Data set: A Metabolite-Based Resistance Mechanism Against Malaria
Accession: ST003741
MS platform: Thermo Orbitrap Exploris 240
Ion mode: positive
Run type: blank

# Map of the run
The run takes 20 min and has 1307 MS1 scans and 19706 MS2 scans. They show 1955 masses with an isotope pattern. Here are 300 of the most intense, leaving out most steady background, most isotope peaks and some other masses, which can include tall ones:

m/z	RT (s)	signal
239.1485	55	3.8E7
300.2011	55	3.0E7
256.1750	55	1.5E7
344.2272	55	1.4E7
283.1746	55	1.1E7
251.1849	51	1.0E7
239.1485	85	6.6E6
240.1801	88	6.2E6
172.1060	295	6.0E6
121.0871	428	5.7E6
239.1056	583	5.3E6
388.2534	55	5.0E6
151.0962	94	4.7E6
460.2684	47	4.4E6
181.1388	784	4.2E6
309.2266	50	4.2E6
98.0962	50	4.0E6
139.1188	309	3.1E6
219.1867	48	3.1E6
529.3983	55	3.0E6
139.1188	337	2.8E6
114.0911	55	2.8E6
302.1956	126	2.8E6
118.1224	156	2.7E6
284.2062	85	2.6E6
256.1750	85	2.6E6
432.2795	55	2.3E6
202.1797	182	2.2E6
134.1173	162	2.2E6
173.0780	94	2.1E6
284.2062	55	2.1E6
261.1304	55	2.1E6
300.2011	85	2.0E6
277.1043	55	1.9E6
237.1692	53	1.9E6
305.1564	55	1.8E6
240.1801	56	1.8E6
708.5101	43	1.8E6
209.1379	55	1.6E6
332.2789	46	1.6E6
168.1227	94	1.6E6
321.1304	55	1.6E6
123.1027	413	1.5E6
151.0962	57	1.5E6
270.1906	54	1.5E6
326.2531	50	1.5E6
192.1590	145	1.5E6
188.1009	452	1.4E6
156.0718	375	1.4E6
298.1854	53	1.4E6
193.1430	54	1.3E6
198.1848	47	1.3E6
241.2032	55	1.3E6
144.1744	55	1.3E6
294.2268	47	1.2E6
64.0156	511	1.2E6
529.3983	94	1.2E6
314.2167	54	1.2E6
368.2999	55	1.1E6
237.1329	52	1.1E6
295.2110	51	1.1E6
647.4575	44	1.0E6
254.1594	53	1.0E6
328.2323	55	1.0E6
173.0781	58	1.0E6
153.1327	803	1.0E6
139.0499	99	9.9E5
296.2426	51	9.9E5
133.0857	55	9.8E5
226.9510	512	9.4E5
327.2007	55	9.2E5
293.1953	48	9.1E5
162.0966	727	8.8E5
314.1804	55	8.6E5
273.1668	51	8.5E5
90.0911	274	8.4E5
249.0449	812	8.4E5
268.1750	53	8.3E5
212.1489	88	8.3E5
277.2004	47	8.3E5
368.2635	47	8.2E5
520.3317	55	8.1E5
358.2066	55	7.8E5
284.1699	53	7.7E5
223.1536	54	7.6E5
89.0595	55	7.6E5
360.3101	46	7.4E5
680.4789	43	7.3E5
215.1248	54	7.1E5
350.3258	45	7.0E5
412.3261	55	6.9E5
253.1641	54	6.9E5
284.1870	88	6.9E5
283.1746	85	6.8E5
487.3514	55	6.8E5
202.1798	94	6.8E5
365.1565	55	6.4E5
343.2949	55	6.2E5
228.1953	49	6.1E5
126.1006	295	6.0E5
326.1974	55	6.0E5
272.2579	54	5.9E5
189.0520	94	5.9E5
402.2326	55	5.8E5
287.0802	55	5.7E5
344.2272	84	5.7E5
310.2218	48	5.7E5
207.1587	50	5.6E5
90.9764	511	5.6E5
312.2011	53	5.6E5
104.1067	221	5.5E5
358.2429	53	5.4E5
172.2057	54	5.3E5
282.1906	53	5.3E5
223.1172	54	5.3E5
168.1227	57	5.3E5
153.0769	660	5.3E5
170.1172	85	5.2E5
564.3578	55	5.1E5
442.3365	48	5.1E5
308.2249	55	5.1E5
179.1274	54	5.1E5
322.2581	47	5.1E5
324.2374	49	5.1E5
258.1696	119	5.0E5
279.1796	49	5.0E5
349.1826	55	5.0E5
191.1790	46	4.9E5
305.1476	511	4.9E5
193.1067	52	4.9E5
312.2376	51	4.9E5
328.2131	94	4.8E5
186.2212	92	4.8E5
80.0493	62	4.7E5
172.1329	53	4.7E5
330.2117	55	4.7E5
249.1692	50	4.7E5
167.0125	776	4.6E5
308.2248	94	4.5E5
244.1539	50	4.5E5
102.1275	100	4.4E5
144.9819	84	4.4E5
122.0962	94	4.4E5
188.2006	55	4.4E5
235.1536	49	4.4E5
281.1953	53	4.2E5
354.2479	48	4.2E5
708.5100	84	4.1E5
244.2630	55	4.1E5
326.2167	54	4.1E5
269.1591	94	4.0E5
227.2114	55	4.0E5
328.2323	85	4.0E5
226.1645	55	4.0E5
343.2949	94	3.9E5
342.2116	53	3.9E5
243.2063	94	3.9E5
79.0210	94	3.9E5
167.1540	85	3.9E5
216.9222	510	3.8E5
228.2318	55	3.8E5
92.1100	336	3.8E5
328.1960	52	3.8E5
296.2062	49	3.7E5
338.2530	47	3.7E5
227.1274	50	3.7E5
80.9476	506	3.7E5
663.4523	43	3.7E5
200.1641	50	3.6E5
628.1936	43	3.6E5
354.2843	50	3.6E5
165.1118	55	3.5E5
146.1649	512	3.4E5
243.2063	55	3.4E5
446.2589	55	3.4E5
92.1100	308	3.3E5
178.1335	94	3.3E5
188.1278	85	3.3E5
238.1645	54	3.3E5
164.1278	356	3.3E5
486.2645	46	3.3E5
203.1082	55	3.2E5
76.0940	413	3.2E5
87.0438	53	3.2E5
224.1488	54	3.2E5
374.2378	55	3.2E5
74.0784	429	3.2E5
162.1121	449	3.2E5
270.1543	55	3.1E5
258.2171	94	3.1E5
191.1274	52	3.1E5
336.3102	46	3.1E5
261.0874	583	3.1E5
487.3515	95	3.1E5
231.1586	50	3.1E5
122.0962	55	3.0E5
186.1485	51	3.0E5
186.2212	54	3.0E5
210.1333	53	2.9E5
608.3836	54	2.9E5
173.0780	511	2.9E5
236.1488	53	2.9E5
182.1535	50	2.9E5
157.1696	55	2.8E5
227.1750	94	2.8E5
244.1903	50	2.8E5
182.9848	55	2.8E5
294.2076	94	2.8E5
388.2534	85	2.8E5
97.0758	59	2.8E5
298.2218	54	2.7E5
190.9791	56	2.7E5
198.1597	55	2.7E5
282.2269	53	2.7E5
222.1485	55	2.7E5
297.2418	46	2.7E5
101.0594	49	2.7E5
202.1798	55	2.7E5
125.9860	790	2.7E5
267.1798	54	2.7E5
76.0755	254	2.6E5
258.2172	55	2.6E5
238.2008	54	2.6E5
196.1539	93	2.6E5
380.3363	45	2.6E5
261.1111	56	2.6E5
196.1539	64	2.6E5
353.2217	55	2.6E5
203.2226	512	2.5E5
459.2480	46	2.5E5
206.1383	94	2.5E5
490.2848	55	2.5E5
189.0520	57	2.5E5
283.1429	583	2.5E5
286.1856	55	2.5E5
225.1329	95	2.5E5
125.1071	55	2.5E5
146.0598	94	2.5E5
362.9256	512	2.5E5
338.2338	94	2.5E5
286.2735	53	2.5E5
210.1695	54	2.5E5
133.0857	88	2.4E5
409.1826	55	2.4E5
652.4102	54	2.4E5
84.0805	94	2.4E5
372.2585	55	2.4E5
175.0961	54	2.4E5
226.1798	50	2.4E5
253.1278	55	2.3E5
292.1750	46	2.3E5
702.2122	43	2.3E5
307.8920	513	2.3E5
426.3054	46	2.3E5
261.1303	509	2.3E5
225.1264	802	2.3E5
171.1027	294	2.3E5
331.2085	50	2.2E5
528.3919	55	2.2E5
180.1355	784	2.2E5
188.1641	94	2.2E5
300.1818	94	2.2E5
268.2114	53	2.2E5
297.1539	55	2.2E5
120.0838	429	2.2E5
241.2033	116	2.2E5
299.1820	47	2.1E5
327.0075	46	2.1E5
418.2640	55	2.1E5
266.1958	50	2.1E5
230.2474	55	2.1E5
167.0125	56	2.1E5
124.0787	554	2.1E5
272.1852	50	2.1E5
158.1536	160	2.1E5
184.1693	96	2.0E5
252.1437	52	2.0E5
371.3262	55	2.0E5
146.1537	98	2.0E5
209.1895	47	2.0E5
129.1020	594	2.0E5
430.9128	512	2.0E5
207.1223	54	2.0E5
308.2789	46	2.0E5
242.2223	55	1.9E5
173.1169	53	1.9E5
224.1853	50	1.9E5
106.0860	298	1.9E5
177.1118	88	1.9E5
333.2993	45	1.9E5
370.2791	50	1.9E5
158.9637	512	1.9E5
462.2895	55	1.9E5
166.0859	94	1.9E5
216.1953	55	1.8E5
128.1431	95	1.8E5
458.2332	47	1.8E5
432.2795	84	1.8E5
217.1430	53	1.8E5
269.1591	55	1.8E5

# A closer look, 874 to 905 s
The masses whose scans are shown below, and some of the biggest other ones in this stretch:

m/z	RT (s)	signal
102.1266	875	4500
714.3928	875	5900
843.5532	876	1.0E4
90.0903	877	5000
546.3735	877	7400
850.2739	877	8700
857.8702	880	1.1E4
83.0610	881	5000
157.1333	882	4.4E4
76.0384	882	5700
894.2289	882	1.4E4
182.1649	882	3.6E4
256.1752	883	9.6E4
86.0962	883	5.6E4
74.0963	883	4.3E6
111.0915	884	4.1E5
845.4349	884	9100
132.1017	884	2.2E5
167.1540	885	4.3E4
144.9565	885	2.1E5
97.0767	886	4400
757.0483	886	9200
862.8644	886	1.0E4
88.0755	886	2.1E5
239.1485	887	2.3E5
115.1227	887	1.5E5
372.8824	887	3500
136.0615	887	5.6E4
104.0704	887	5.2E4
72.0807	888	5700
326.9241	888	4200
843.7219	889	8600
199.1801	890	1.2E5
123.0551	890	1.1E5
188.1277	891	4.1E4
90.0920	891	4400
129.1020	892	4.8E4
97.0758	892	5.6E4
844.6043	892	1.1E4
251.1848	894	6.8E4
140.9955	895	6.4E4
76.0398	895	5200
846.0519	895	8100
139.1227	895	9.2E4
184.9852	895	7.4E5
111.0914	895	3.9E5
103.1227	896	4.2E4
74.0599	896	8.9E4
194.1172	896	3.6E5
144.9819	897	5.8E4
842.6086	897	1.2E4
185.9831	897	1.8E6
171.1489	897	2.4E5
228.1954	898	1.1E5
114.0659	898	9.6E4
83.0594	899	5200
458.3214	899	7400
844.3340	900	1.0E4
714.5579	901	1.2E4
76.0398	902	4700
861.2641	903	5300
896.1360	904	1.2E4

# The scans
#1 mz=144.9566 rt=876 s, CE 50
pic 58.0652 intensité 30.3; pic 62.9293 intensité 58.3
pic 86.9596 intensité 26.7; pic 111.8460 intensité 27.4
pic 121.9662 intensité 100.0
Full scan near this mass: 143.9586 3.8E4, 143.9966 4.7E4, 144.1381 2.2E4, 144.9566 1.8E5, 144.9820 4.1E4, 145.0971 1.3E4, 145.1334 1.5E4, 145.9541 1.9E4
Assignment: Likely inorganic or metal-containing ion. Confidence 0.65.

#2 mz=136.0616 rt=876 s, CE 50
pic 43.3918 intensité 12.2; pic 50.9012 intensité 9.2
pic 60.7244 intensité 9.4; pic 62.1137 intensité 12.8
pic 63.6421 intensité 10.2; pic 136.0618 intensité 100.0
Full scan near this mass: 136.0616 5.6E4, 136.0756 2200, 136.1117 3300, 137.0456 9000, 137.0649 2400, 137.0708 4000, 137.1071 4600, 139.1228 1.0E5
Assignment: Ion formula C5H6N5+; adduct and structure open. A better scan would help confirm this.

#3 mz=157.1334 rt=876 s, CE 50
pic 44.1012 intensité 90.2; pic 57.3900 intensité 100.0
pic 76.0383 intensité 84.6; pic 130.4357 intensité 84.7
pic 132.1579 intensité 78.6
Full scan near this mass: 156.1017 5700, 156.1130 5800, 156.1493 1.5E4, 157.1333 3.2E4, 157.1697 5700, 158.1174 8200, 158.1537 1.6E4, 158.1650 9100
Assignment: Ion formula C8H17N2O+; adduct and structure open. A better scan would help confirm this. Some main peaks are unassigned, so the spectrum may be mixed.

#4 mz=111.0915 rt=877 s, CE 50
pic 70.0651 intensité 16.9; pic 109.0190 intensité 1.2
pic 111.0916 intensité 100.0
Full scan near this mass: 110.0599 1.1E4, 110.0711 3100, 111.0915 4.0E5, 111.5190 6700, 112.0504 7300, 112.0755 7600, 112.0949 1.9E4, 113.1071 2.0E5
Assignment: Ion formula C6H11N2+; adduct and structure open. A better scan would help confirm this. Confidence 0.97.
Peaks: 70.0651: C4H8N+ (loss of C2H3N); 111.0916: C6H11N2+ precursor

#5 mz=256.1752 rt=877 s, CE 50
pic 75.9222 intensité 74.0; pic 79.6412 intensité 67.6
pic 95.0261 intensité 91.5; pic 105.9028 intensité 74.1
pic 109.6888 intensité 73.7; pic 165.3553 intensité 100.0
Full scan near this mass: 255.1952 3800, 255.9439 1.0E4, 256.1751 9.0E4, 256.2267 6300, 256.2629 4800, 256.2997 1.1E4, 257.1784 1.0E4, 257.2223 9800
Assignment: Tentative composition C10H26NO6+. Another ion of the same compound would help confirm this. Some main peaks are unassigned, so the spectrum may be mixed.

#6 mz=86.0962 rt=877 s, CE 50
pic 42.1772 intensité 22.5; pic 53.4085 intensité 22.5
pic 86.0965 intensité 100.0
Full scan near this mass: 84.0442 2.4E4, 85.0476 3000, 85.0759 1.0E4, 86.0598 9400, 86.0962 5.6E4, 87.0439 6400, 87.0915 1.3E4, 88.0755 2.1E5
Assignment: Ion formula C5H12N+; adduct and structure open. A better scan would help confirm this.

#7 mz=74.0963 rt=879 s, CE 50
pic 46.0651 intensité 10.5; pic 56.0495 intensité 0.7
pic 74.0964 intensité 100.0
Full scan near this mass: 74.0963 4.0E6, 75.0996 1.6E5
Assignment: Ion formula C4H12N+; adduct and structure open. Confidence 1.00. Likely class: Organonitrogen compounds.
Peaks: 46.0651: C2H8N+ (loss of C2H4); 74.0964: C4H12N+ precursor

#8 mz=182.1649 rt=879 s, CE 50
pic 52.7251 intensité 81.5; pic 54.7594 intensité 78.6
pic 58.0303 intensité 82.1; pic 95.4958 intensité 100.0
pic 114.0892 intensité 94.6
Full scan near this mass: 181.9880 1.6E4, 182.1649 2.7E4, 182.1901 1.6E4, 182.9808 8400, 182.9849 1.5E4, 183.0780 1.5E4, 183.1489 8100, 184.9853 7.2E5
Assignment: Tentative composition C10H20N3+. A better scan would help confirm this. Some main peaks are unassigned, so the spectrum may be mixed. The spectrum may be mixed.

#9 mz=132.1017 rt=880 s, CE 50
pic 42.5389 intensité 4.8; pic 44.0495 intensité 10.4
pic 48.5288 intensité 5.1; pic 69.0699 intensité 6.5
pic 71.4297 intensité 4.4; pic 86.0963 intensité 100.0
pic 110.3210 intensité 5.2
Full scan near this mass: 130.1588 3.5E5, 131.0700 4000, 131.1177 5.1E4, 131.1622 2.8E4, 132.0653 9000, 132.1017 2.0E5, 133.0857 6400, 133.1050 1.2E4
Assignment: [M+H]+ of C6H13NO2; probably Leucine, CC(C)CC(N)C(=O)O or a near isomer. Confidence 0.82. Likely class: Carboxylic acids and derivatives.
Peaks: 44.0495: C2H6N+ (loss of C4H8O2); 69.0699: C5H9+ (loss of CH5NO2); 86.0963: C5H12N+ (loss of CH2O2)

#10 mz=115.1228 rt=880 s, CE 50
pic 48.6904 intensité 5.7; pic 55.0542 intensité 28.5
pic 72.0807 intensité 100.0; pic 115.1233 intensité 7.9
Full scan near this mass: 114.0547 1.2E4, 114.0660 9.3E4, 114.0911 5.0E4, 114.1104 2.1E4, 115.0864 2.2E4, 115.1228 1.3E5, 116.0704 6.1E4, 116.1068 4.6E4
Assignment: C6H15N2+; most likely C6H14N2 as [M+H]+. No structure assigned. Confidence 0.74.
Structure candidates for C6H14N2 [M+H]+, most likely first: 2,4,5-trimethylimidazolidine, CC1NC(C)C(C)N1 (0.05); 2-methyl-1,3-diazepane, CC1NCCCCN1 (0.04); N'-ethenylbutane-1,4-diamine, C=CNCCCCN (0.04); 2-(aziridin-1-yl)-2-methylpropan-1-amine, CC(C)(CN)N1CC1 (0.03); none of these (0.84)
Peaks: 55.0542: C4H7+ (loss of C2H8N2); 72.0807: C4H10N+ (loss of C2H5N); 115.1233: C6H15N2+ precursor

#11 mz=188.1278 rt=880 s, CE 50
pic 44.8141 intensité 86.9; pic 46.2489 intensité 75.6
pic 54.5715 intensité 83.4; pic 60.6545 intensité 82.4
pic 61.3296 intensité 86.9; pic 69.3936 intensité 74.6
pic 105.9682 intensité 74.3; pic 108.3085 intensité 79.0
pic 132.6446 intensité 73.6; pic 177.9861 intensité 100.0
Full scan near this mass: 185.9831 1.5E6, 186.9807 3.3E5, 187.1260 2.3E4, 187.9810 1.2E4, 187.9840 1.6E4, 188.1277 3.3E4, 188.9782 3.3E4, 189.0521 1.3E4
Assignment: Tentative composition C9H18NO3+. A better scan would help confirm this. Some main peaks are unassigned, so the spectrum may be mixed. The spectrum may be mixed.

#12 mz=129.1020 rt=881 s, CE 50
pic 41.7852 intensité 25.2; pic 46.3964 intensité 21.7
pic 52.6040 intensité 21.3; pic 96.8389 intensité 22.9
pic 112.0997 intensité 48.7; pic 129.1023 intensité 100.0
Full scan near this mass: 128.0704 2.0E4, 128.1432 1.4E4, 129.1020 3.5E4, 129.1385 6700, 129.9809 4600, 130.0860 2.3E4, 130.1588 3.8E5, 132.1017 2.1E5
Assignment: Ion formula C6H13N2O+; adduct and structure open. A better scan would help confirm this.

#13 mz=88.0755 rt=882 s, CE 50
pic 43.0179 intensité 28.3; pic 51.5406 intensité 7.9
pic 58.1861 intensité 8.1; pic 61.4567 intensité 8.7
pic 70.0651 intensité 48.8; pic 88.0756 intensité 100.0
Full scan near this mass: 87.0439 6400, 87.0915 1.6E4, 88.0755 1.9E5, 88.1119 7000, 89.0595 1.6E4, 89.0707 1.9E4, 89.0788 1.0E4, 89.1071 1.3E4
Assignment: C4H10NO+; most likely C4H9NO as [M+H]+. No structure assigned. Confidence 0.88.
Structure candidates for C4H9NO [M+H]+, most likely first: Dimethylacetamide, CC(=O)N(C)C (0.12); 3-aminobutan-2-one, CC(=O)C(C)N (0.07); pyrrolidin-3-ol, OC1CCNC1 (0.04); 2-(1-Aziridinyl)ethanol, OCCN1CC1 (0.03); none of these (0.74)
Peaks: 43.0179: C2H3O+ (loss of C2H7N); 70.0651: C4H8N+ (loss of H2O); 88.0756: C4H10NO+ precursor

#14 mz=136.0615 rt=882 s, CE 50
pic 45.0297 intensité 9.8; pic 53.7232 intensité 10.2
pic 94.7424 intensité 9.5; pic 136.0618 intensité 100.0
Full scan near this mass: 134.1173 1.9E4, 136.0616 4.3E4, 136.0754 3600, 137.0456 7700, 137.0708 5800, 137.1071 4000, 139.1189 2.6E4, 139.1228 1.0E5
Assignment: Ion formula C5H6N5+; adduct and structure open. A better scan would help confirm this.

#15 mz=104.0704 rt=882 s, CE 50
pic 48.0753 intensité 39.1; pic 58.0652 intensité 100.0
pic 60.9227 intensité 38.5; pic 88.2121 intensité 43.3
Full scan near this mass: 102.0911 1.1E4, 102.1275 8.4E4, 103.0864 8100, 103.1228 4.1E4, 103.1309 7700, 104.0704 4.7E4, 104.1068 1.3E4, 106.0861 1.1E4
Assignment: C4H10NO2+; most likely C4H9NO2 as [M+H]+. No structure assigned. Some main peaks are unassigned, so the spectrum may be mixed.

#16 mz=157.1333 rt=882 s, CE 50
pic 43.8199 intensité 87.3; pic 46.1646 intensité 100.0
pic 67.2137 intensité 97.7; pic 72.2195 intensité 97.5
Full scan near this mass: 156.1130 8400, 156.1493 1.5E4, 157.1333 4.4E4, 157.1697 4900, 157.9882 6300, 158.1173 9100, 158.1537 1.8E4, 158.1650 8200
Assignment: Ion formula C8H17N2O+; adduct and structure open. A better scan would help confirm this. Some main peaks are unassigned, so the spectrum may be mixed.

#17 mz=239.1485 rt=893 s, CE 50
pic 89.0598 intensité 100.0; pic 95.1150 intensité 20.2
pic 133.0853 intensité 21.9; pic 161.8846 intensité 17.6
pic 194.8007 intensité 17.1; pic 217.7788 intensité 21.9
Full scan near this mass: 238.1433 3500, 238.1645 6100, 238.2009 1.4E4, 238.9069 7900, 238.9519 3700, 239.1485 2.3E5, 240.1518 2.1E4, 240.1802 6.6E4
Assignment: [M+H]+ of C10H22O6; best candidate, uncertain: pentaethylene glycol, OCCOCCOCCOCCOCCO. Confidence 0.51.
Structure candidates for C10H22O6 [M+H]+, most likely first: pentaethylene glycol, OCCOCCOCCOCCOCCO (0.51); none of these (0.49)
Peaks: 89.0598: C4H9O2+; 133.0853: C6H13O3+

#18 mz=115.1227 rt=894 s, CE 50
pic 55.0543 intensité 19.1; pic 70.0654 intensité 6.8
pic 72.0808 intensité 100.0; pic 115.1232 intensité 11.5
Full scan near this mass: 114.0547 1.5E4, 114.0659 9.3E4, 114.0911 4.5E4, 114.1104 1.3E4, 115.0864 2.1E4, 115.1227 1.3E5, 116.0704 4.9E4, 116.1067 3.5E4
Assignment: C6H15N2+; most likely C6H14N2 as [M+H]+. No structure assigned. Confidence 0.74.
Structure candidates for C6H14N2 [M+H]+, most likely first: 2,4,5-trimethylimidazolidine, CC1NC(C)C(C)N1 (0.05); 2-methyl-1,3-diazepane, CC1NCCCCN1 (0.04); N'-ethenylbutane-1,4-diamine, C=CNCCCCN (0.04); 2-(aziridin-1-yl)-2-methylpropan-1-amine, CC(C)(CN)N1CC1 (0.03); none of these (0.84)
Peaks: 55.0543: C4H7+ (loss of C2H8N2); 70.0654: C4H8N+ (loss of C2H7N); 72.0808: C4H10N+ (loss of C2H5N); 115.1232: C6H15N2+ precursor

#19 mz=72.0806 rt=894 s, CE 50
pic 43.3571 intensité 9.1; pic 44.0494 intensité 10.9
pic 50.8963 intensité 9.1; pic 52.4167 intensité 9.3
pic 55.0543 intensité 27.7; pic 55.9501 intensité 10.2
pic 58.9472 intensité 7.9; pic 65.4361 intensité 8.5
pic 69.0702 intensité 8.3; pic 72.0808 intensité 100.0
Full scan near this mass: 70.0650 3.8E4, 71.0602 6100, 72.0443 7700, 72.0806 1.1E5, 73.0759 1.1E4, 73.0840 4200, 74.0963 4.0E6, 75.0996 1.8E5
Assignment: Ion formula C4H10N+; adduct and structure open. A better scan would help confirm this.

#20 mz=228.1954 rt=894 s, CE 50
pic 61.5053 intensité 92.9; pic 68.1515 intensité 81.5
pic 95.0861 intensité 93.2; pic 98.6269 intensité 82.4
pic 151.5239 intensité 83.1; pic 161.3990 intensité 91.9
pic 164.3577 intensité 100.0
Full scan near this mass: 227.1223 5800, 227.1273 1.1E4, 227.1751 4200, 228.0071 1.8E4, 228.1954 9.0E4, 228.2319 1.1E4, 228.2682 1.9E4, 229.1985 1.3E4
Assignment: Ion formula C13H26NO2+; adduct and structure open. A better scan would help confirm this. Some main peaks are unassigned, so the spectrum may be mixed.

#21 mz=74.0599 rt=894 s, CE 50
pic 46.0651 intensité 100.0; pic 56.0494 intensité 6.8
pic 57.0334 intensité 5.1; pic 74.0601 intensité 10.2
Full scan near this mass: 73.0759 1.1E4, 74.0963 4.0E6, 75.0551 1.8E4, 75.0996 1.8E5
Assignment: C3H8NO+; most likely C3H7NO as [M+H]+. No structure assigned. Confidence 0.99. Likely class: Carboxylic acids and derivatives. The spectrum may be mixed.
Structure candidates for C3H7NO [M+H]+, most likely first: Dimethylformamide, CN(C)C=O (0.41); N-Methylacetamide, CNC(C)=O (0.03); none of these (0.56)
Peaks: 46.0651: C2H8N+ (loss of CO); 56.0494: C3H6N+ (loss of H2O); 57.0334: C3H5O+ (loss of NH3); 74.0601: C3H8NO+ precursor

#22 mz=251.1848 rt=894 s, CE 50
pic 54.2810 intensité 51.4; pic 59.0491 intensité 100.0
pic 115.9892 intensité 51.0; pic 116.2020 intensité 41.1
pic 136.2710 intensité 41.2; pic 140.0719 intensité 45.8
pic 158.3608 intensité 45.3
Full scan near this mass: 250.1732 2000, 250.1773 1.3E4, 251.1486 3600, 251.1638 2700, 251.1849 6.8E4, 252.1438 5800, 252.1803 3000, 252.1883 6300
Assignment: Tentative composition C12H27O5+. Some main peaks are unassigned, so the spectrum may be mixed.

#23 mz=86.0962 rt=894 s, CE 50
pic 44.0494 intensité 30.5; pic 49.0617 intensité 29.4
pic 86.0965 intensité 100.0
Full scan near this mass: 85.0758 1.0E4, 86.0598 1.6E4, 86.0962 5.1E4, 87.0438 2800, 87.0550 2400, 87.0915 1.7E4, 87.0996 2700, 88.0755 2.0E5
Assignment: C5H12N+; most likely C5H11N as [M+H]+. No structure assigned. A better scan would help confirm this. Confidence 0.78.
Structure candidates for C5H11N [M+H]+, most likely first: Piperidine, C1CCNCC1 (0.33); none of these (0.67)
Peaks: 44.0494: C2H6N+ (loss of C3H6); 86.0965: C5H12N+ precursor

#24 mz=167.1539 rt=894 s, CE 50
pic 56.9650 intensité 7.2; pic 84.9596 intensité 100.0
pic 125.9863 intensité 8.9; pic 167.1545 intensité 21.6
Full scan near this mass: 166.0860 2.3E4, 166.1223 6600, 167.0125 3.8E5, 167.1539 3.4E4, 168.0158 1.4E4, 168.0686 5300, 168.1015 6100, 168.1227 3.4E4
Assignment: Likely inorganic or metal-containing ion. Confidence 0.80. The spectrum may be mixed.

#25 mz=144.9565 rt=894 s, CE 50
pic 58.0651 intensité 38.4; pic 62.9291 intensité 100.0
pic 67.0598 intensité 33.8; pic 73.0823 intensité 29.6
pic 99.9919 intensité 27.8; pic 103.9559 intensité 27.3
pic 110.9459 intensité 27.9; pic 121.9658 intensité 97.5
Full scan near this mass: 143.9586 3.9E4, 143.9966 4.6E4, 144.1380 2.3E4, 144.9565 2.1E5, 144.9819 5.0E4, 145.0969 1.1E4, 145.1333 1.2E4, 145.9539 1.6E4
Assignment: Likely inorganic or metal-containing ion. Confidence 0.80.

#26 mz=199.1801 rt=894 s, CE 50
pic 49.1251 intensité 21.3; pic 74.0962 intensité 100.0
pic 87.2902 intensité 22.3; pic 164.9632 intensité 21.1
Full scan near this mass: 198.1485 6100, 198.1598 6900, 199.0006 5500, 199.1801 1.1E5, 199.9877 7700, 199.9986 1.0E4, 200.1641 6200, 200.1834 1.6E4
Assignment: C11H23N2O+; most likely C11H22N2O as [M+H]+. No structure assigned. A better scan would help confirm this. Confidence 0.81.
Structure candidates for C11H22N2O [M+H]+, most likely first: 3-cyclohexyl-1,1-diethylurea, CCN(CC)C(=O)NC1CCCCC1 (0.23); none of these (0.77)
Peaks: 74.0962: C4H12N+

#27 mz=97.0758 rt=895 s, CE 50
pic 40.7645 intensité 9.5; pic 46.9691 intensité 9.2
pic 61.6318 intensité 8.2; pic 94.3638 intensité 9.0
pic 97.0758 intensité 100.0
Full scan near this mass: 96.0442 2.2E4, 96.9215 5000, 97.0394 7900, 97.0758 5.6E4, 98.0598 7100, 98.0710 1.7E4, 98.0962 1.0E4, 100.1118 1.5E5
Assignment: Ion formula C5H9N2+; adduct and structure open. A better scan would help confirm this.

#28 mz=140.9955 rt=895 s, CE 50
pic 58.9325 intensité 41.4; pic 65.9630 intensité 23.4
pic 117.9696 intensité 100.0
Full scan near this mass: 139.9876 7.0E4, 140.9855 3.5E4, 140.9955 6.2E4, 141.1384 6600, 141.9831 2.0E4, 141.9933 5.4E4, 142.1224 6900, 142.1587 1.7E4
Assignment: Likely inorganic or metal-containing ion. A better scan would help confirm this. Confidence 0.78.

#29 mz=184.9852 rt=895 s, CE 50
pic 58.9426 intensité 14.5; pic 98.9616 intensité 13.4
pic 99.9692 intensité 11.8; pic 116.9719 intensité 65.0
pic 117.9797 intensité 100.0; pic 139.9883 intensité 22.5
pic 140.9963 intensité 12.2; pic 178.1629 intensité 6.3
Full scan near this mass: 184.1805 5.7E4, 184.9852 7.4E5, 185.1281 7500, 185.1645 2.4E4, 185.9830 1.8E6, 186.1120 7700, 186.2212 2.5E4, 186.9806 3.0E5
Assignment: Likely inorganic or metal-containing ion. Confidence 0.80.

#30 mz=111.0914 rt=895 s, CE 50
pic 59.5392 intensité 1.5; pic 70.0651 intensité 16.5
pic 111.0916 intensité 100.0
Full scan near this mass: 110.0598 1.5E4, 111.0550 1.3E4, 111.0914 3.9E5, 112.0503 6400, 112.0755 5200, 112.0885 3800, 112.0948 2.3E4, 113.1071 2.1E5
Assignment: Ion formula C6H11N2+; adduct and structure open. A better scan would help confirm this. Confidence 0.97.
Peaks: 70.0651: C4H8N+ (loss of C2H3N); 111.0916: C6H11N2+ precursor

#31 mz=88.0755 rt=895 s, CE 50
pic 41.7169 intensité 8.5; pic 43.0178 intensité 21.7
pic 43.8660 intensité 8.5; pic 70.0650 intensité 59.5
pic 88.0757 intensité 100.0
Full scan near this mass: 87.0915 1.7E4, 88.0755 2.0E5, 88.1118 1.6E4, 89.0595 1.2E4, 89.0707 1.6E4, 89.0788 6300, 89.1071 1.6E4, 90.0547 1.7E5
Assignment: C4H10NO+; most likely C4H9NO as [M+H]+. No structure assigned. Confidence 0.88.
Structure candidates for C4H9NO [M+H]+, most likely first: Dimethylacetamide, CC(=O)N(C)C (0.24); 3-aminobutan-2-one, CC(=O)C(C)N (0.07); pyrrolidin-3-ol, OC1CCNC1 (0.04); 2-(1-Aziridinyl)ethanol, OCCN1CC1 (0.03); none of these (0.62)
Peaks: 43.0178: C2H3O+ (loss of C2H7N); 70.0650: C4H8N+ (loss of H2O); 88.0757: C4H10NO+ precursor

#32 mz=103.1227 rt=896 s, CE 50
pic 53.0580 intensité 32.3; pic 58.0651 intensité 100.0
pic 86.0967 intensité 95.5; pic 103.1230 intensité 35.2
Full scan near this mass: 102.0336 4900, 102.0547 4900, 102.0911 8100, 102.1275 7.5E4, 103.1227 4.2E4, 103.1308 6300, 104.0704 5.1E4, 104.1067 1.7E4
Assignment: C5H15N2+; most likely C5H14N2 as [M+H]+. No structure assigned. Confidence 0.90. Likely class: Organonitrogen compounds.
Structure candidates for C5H14N2 [M+H]+, most likely first: 2-methylbutane-1,1-diamine, CCC(C)C(N)N (0.26); Dimethylaminopropylamine, CN(C)CCCN (0.21); N-Isopropylethylenediamine, CC(C)NCCN (0.14); none of these (0.39)
Peaks: 58.0651: C3H8N+ (loss of C2H7N); 86.0967: C5H12N+ (loss of NH3); 103.1230: C5H15N2+ precursor

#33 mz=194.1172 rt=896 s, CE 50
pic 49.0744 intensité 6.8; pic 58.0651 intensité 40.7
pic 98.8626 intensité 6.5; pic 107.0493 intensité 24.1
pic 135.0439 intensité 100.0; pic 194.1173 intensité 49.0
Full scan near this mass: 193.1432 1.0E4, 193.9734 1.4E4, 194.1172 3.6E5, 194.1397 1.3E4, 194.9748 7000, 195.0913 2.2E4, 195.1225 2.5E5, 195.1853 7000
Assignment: Neutral losses: C3H9N to 135.0439.

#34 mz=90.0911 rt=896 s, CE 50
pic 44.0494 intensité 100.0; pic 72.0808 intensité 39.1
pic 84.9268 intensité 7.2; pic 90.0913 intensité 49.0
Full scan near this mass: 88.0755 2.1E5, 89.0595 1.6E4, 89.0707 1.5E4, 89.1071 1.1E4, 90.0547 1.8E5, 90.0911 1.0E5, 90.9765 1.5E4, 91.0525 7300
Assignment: C4H12NO+; most likely C4H11NO as [M+H]+. No structure assigned. Confidence 0.85. Likely class: Organonitrogen compounds. The spectrum may be mixed.
Structure candidates for C4H11NO [M+H]+, most likely first: Dimethylethanolamine, CN(C)CCO (0.30); 2-(ethylamino)ethanol, CCNCCO (0.04); none of these (0.66)
Peaks: 44.0494: C2H6N+ (loss of C2H6O); 72.0808: C4H10N+ (loss of H2O); 90.0913: C4H12NO+ precursor

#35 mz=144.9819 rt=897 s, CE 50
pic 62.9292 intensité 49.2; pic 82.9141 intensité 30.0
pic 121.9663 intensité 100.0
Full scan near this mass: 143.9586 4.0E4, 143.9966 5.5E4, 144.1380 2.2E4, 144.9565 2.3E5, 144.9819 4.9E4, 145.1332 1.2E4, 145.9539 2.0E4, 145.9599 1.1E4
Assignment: Likely inorganic or metal-containing ion. A better scan would help confirm this. Confidence 0.78. The spectrum may be mixed.

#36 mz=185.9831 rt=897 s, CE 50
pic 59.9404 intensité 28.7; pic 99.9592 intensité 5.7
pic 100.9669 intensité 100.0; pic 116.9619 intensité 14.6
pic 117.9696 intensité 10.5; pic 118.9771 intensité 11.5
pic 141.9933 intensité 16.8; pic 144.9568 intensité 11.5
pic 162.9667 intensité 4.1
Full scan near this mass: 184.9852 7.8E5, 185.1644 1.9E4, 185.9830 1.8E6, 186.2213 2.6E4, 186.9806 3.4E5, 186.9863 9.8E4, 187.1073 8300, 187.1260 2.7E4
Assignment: Likely inorganic or metal-containing ion. Confidence 0.80.

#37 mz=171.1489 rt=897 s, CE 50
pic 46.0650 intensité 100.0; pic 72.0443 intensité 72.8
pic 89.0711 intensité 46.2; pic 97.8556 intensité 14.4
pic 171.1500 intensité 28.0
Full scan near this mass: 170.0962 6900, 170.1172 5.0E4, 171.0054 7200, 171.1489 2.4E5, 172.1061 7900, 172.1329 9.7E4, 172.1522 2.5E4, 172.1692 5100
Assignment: C9H19N2O+; most likely C9H18N2O as [M+H]+. No structure assigned. Confidence 0.81. Likely class: Organic carbonic acids and derivatives.
Peaks: 46.0650: C2H8N+; 72.0443: C3H6NO+ (loss of C6H13N); 89.0711: C3H9N2O+ (loss of C6H10); 171.1500: C9H19N2O+ precursor

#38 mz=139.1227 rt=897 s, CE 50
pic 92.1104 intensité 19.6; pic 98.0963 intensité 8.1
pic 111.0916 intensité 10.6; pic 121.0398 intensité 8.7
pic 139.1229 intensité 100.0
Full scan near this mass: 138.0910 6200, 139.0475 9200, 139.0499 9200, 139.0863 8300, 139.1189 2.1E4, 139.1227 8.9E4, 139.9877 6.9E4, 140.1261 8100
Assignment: Ion formula C8H15N2+; adduct and structure open.

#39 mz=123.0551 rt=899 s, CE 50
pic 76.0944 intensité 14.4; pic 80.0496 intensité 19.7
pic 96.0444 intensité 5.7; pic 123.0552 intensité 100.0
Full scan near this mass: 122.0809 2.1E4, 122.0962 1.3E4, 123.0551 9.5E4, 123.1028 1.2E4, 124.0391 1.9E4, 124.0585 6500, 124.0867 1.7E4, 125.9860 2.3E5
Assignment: C6H7N2O+; most likely C6H6N2O as [M+H]+. No structure assigned. Confidence 0.73.
Structure candidates for C6H6N2O [M+H]+, most likely first: Nicotinamide, NC(=O)c1cccnc1 (0.32); Isonicotinamide, NC(=O)c1ccncc1 (0.09); none of these (0.59)
Peaks: 80.0496: C5H6N+ (loss of HNCO); 96.0444: C5H6NO+ (loss of HCN); 123.0552: C6H7N2O+ precursor

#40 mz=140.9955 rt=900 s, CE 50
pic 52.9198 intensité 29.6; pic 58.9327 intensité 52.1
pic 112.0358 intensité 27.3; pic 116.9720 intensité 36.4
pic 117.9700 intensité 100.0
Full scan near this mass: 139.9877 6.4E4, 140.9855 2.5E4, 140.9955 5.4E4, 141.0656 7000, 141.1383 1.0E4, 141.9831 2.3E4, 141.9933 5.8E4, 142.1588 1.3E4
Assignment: Likely inorganic or metal-containing ion. Confidence 0.65. The spectrum may be mixed.

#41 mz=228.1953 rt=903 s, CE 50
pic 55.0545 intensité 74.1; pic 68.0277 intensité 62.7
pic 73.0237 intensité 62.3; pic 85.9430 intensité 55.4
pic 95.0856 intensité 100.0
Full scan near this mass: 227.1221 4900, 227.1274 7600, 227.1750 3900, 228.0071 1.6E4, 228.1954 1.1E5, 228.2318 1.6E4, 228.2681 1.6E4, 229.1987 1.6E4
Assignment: Ion formula C13H26NO2+; adduct and structure open. Some main peaks are unassigned, so the spectrum may be mixed.

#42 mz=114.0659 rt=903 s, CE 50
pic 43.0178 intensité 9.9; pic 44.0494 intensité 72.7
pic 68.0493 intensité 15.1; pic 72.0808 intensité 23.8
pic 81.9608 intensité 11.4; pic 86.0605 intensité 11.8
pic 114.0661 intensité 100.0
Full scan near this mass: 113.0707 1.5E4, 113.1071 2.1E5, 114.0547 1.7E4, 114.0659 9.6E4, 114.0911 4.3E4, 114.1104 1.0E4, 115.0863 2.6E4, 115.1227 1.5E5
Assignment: [M+H]+ of C4H7N3O, probably Creatinine, CN1CC(=O)NC1=N. Confidence 0.84. Likely class: Carboxylic acids and derivatives.
Structure candidates for C4H7N3O [M+H]+, most likely first: Creatinine, CN1CC(=O)NC1=N (0.84); none of these (0.16)
Peaks: 43.0178: C2H3O+ (loss of C2H5N3); 44.0494: C2H6N+ (loss of C2H2N2O); 114.0661: C4H8N3O+ precursor

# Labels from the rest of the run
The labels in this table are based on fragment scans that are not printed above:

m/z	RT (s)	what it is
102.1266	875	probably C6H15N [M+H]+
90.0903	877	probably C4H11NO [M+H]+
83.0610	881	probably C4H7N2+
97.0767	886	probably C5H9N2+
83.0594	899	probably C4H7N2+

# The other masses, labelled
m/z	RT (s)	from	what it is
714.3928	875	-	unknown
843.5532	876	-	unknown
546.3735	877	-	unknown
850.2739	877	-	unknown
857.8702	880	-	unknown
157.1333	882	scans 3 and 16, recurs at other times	probably C8H17N2O+ (the spectrum may be mixed) (perhaps background, or a peak's tail)
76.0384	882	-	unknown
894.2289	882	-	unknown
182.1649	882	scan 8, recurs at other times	tentatively C10H20N3+ (the spectrum may be mixed) (perhaps background, or a peak's tail)
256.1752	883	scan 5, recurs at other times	tentatively C10H26NO6+ (the spectrum may be mixed) (perhaps background, or a peak's tail)
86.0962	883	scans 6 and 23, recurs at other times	probably C5H11N [M+H]+ (perhaps background, or a peak's tail)
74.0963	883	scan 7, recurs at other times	C4H12N+ (perhaps background, or a peak's tail)
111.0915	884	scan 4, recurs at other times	probably C6H11N2+ (perhaps background, or a peak's tail)
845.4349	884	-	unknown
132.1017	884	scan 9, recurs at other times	likely Leucine or an isomer, C6H13NO2 [M+H]+ (perhaps background, or a peak's tail)
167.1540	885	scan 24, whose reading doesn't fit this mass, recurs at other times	unknown (perhaps background, or a peak's tail)
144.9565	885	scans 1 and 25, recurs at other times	probably an inorganic or metal-containing ion (perhaps background, or a peak's tail)
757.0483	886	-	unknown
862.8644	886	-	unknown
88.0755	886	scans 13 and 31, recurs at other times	probably C4H9NO [M+H]+ (perhaps background, or a peak's tail)
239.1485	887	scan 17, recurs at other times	tentatively pentaethylene glycol, C10H22O6 [M+H]+, usually a lab contaminant (perhaps background, or a peak's tail)
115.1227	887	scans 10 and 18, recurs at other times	probably C6H14N2 [M+H]+ (perhaps background, or a peak's tail)
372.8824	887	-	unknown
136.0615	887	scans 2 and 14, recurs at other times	probably C5H6N5+ (perhaps background, or a peak's tail)
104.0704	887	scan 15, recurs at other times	probably C4H9NO2 [M+H]+ (the spectrum may be mixed) (perhaps background, or a peak's tail)
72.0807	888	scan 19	probably C4H10N+
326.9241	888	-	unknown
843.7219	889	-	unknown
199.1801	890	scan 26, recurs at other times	probably C11H22N2O [M+H]+ (perhaps background, or a peak's tail)
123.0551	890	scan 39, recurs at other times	probably C6H6N2O [M+H]+ (perhaps background, or a peak's tail)
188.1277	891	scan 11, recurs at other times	tentatively C9H18NO3+ (the spectrum may be mixed) (perhaps background, or a peak's tail)
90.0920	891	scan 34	probably C4H11NO [M+H]+ (the spectrum may be mixed)
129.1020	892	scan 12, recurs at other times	probably C6H13N2O+ (perhaps background, or a peak's tail)
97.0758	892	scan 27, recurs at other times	probably C5H9N2+ (perhaps background, or a peak's tail)
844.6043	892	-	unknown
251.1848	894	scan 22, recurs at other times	tentatively C12H27O5+ (the spectrum may be mixed) (perhaps background, or a peak's tail)
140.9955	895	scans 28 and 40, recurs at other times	probably an inorganic or metal-containing ion (perhaps background, or a peak's tail)
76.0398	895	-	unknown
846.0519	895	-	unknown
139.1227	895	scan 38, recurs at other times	probably C8H15N2+ (perhaps background, or a peak's tail)
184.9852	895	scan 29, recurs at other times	probably an inorganic or metal-containing ion (perhaps background, or a peak's tail)
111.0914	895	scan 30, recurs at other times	probably C6H11N2+ (perhaps background, or a peak's tail)
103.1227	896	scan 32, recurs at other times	probably C5H14N2 [M+H]+ (perhaps background, or a peak's tail)
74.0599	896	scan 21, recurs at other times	probably C3H7NO [M+H]+ (the spectrum may be mixed) (perhaps background, or a peak's tail)
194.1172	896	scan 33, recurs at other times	unknown (perhaps background, or a peak's tail)
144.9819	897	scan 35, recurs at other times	probably an inorganic or metal-containing ion (perhaps background, or a peak's tail)
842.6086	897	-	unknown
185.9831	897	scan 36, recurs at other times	probably an inorganic or metal-containing ion (perhaps background, or a peak's tail)
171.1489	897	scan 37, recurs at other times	probably C9H18N2O [M+H]+ (perhaps background, or a peak's tail)
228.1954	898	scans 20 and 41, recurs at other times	probably C13H26NO2+ (the spectrum may be mixed) (perhaps background, or a peak's tail)
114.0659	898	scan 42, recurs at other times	likely Creatinine, C4H7N3O [M+H]+ (perhaps background, or a peak's tail)
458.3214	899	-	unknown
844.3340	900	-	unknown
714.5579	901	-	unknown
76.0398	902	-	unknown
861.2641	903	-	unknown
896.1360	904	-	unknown